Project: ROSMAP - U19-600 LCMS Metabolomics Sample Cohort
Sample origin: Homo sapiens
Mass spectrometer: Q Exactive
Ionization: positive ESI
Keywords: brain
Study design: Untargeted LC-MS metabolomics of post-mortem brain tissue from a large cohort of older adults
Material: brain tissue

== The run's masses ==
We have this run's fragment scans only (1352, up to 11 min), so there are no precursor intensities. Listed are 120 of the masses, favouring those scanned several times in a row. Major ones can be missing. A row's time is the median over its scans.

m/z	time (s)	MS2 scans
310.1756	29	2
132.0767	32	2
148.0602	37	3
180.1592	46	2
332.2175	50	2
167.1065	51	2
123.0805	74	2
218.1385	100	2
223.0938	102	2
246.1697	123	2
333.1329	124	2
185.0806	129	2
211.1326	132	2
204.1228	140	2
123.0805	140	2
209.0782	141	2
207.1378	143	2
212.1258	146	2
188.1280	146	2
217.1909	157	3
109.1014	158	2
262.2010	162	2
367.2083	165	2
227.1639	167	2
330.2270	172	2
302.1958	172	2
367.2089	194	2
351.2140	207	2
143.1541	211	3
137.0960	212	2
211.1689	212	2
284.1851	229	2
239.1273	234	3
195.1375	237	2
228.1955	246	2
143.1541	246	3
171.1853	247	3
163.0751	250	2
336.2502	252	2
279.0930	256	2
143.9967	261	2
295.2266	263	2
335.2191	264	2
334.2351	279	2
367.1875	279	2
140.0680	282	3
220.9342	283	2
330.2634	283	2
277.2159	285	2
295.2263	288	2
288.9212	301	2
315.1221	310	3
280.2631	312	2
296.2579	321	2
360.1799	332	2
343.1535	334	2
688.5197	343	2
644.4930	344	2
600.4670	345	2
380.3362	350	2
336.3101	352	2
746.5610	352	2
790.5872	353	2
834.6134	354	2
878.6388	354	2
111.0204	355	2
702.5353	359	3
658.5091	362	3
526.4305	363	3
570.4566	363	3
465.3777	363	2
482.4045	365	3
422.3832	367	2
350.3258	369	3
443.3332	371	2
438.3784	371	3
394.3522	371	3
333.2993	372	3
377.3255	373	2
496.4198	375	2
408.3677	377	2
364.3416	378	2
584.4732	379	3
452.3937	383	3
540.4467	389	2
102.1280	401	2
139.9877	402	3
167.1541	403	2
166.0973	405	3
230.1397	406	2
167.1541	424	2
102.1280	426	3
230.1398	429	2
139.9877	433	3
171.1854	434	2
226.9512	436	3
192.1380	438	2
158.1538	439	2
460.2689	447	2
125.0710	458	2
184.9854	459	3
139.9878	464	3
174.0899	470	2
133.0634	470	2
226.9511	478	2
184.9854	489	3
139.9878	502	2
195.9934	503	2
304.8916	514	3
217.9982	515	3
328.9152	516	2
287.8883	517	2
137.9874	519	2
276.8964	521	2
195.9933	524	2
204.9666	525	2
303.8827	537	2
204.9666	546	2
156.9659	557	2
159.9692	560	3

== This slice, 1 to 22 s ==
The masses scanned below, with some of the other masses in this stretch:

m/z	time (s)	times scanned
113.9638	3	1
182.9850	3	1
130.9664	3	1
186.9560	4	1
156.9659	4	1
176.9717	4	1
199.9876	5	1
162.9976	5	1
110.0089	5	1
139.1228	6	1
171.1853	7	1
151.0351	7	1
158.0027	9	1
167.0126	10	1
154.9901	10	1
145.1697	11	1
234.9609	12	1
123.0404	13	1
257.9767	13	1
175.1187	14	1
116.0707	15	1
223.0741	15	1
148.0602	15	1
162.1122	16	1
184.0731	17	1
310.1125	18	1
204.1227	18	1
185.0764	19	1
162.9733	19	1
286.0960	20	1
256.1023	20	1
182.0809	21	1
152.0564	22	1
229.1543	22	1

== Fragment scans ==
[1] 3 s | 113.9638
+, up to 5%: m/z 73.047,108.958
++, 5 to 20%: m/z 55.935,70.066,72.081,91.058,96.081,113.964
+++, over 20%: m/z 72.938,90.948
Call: Reads as iron adduct ion (FeC2H4NO+).

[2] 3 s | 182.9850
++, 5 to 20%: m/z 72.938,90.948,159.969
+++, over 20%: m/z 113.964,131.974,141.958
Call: Reads as inorganic or metal-containing ion.

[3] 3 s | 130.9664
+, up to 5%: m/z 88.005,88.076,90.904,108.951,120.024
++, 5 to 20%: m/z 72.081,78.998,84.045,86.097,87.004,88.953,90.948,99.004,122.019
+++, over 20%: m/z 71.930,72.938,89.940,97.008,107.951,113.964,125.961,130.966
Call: Reads as iron adduct ion (FeC2H5NO2+).

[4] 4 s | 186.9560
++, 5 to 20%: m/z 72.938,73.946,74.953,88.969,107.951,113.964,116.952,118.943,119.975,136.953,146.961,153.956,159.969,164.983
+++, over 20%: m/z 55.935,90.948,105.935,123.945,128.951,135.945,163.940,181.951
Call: Reads as inorganic or metal-containing ion.

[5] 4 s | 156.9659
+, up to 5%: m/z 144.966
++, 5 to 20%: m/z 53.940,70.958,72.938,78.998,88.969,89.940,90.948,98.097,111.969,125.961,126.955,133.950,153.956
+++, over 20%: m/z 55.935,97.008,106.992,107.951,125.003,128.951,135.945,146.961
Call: Reads as inorganic or metal-containing ion.

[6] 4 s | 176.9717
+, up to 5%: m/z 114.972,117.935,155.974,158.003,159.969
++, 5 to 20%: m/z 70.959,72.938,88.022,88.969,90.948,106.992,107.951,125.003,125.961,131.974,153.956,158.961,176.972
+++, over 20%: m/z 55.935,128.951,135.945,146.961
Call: Reads as inorganic or metal-containing ion.

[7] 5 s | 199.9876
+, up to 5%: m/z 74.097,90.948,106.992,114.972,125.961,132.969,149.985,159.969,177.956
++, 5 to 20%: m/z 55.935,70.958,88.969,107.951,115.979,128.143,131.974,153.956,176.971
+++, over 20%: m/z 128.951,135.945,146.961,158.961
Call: Reads as inorganic or metal-containing ion.

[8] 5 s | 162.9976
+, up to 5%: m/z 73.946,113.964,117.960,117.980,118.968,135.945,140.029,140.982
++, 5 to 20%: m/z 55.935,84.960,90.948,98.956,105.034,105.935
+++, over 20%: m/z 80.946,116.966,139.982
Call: Reads as inorganic or metal-containing ion.

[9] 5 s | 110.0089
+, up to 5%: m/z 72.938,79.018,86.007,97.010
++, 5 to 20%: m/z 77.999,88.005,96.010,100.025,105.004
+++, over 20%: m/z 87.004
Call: Reads as magnesium adduct ion (MgC3H4NO2+).

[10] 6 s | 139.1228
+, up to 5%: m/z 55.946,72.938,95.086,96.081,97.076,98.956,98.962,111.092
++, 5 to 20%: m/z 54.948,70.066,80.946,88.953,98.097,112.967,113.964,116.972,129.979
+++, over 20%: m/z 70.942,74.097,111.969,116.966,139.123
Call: Best ion formula, uncertain: C8H15N2+. Another ion of the same compound would help confirm this. Much of the strong signal is not assigned to this ion.

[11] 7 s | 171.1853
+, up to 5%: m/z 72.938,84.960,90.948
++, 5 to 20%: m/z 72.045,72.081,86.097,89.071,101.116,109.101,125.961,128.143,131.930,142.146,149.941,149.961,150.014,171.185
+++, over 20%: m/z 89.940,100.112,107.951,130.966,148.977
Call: The ion is C10H23N2+. This scan alone may not settle the call. Much of the strong signal is not assigned to this ion.

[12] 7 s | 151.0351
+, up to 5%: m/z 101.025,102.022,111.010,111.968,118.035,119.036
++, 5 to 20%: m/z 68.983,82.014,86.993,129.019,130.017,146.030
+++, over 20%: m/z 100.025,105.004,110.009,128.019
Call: Reads as magnesium adduct ion (MgC5H7N2O2+).

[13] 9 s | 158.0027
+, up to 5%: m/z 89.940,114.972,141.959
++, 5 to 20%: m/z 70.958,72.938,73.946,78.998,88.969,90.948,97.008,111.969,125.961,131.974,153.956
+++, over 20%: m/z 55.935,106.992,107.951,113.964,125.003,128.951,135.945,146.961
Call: Reads as inorganic or metal-containing ion.

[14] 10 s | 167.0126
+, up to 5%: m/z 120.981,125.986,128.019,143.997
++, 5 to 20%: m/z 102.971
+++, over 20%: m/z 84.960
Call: Reads as inorganic or metal-containing ion.

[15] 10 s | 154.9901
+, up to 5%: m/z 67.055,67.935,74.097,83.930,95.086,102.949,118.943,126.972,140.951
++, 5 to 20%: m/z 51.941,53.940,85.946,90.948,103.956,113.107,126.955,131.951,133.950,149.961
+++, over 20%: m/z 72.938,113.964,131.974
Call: Reads as inorganic or metal-containing ion.

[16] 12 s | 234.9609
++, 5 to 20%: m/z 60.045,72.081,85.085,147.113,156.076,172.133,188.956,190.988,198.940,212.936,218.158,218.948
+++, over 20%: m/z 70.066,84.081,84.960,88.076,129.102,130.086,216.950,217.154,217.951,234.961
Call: Neutral losses: H2O to 216.950, 2 H2O to 198.940, CH2O2 to 188.956.

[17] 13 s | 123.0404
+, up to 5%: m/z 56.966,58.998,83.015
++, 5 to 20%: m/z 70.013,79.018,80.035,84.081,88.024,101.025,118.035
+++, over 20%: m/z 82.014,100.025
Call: Reads as magnesium adduct ion (MgC4H7N2O+).

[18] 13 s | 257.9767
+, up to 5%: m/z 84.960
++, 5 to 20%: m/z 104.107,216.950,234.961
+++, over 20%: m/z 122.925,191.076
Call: Reads as inorganic or metal-containing ion. This scan alone may not settle the call.

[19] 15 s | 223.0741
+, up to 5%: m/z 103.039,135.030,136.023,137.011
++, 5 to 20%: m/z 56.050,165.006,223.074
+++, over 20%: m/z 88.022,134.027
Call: [M+H]+ of C7H14N2O4S, probably Cystathionine, NC(CCSCC(N)C(=O)O)C(=O)O. Class: Carboxylic acids and derivatives.
Annotated peaks:
- 223.074: C7H15N2O4S+ (precursor)
- 134.027: C4H8NO2S+
- 103.039: C4H7O3+
- 88.022: C3H6NS+
- 56.050: C3H6N+
Chance of each structure for C7H14N2O4S [M+H]+:
- Cystathionine, NC(CCSCC(N)C(=O)O)C(=O)O: 0.80
- not listed: 0.20

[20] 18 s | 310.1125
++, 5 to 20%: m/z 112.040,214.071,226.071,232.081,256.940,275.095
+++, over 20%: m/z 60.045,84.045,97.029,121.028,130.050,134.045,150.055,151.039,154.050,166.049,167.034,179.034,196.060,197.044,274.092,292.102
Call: [M+H]+ of C11H19NO9; best candidate, uncertain: N-acetylneuraminate, CC(=O)NC1C(O)CC(O)(C(=O)O)OC1C(O)C(O)CO. Class: Organooxygen compounds.
Annotated peaks:
- 274.092: C11H16NO7+
- 232.081: C9H14NO6+
- 226.071: C10H12NO5+
- 214.071: C9H12NO5+
- 197.044: C9H9O5+
- 196.060: C9H10NO4+
- 179.034: C9H7O4+
- 167.034: C8H7O4+
- 166.049: C8H8NO3+
- 154.050: C7H8NO3+
- 151.039: C8H7O3+
- 150.055: C8H8NO2+
- 134.045: C4H8NO4+
- 130.050: C5H8NO3+
- 121.028: C7H5O2+
- 112.040: C5H6NO2+
- 97.029: C5H5O2+
- 84.045: C4H6NO+
- 60.045: C2H6NO+
Chance of each structure for C11H19NO9 [M+H]+:
- N-acetylneuraminate, CC(=O)NC1C(O)CC(O)(C(=O)O)OC1C(O)C(O)CO: 0.65
- Aceneuramic acid, CC(=O)NC(C(O)CC(=O)C(=O)O)C(O)C(O)C(O)CO: 0.06
- not listed: 0.29

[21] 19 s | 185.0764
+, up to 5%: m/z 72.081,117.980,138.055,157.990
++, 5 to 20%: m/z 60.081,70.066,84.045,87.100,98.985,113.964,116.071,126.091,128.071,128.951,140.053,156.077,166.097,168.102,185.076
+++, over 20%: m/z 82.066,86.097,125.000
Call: [M]+ of C5H15NO4P, probably Phosphocholine, C[N+](C)(C)CCOP(=O)([O-])O. The selected precursor is its M+1 isotope peak.

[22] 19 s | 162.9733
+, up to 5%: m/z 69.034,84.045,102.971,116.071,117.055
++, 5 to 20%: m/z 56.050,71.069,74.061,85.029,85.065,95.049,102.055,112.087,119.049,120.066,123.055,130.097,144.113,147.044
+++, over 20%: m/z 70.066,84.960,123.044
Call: No annotation.

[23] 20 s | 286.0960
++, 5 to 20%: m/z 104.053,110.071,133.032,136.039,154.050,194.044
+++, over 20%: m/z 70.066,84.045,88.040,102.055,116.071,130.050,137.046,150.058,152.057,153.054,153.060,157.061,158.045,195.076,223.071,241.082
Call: By mass alone: 157.061 C6H9N2O3+, 154.050 C7H8NO3+, 137.046 C5H5N4O+, 130.050 C5H8NO3+, 116.071 C5H10NO2+, 110.071 C5H8N3+, 102.055 C4H8NO2+, 88.040 C3H6NO2+, 84.045 C4H6NO+. Often a marker: 84.045 (glutamate or glutamine fragment); isomers are possible.

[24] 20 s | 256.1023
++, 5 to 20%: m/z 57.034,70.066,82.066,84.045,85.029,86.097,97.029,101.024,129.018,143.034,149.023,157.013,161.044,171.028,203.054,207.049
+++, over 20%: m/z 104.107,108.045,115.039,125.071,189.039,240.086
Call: The ion is C8H18NO8+. This scan alone may not settle the call.
Annotated peaks:
- 207.049: C7H11O7+
- 203.054: C8H11O6+
- 189.039: C7H9O6+
- 171.028: C7H7O5+
- 161.044: C6H9O5+
- 157.013: C6H5O5+
- 143.034: C6H7O4+
- 129.018: C5H5O4+
- 115.039: C5H7O3+
- 101.024: C4H5O3+
- 97.029: C5H5O2+
- 85.029: C4H5O2+
- 57.034: C3H5O+

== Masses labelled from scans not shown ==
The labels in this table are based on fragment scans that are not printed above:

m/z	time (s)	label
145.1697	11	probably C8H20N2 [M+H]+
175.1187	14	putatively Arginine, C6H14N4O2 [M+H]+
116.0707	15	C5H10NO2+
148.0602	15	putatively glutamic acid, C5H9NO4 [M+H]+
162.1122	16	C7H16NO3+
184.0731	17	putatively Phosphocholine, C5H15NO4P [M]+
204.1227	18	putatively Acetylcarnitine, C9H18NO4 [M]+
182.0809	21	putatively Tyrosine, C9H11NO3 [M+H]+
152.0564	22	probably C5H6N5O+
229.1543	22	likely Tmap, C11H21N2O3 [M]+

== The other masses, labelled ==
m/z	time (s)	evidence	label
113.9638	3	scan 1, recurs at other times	probably an iron adduct ion (perhaps background, or a peak's tail)
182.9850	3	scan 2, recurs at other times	probably an inorganic or metal-containing ion (perhaps background, or a peak's tail)
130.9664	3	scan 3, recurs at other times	probably an iron adduct ion (perhaps background, or a peak's tail)
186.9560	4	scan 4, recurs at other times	probably an inorganic or metal-containing ion (perhaps background, or a peak's tail)
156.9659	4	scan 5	probably an inorganic or metal-containing ion
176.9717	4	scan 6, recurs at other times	probably an inorganic or metal-containing ion (perhaps background, or a peak's tail)
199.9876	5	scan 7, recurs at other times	probably an inorganic or metal-containing ion (perhaps background, or a peak's tail)
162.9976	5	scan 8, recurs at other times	probably an inorganic or metal-containing ion (perhaps background, or a peak's tail)
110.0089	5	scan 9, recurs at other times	probably a magnesium adduct ion (perhaps background, or a peak's tail)
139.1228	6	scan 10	tentatively C8H15N2+ (the spectrum may be mixed)
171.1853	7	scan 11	probably C10H23N2+ (the spectrum may be mixed)
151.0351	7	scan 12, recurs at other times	probably a magnesium adduct ion (perhaps background, or a peak's tail)
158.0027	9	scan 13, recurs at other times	probably an inorganic or metal-containing ion (perhaps background, or a peak's tail)
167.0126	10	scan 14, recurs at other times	probably an inorganic or metal-containing ion (perhaps background, or a peak's tail)
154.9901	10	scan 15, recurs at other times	probably an inorganic or metal-containing ion (perhaps background, or a peak's tail)
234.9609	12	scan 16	no label
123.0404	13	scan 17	probably a magnesium adduct ion
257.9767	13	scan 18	probably an inorganic or metal-containing ion
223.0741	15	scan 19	likely Cystathionine, C7H14N2O4S [M+H]+
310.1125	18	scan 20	tentatively N-acetylneuraminate, C11H19NO9 [M+H]+
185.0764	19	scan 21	perhaps an isotope peak of C5H15NO4P+
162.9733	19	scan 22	no label
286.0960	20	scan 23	no label
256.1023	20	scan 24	probably C8H18NO8+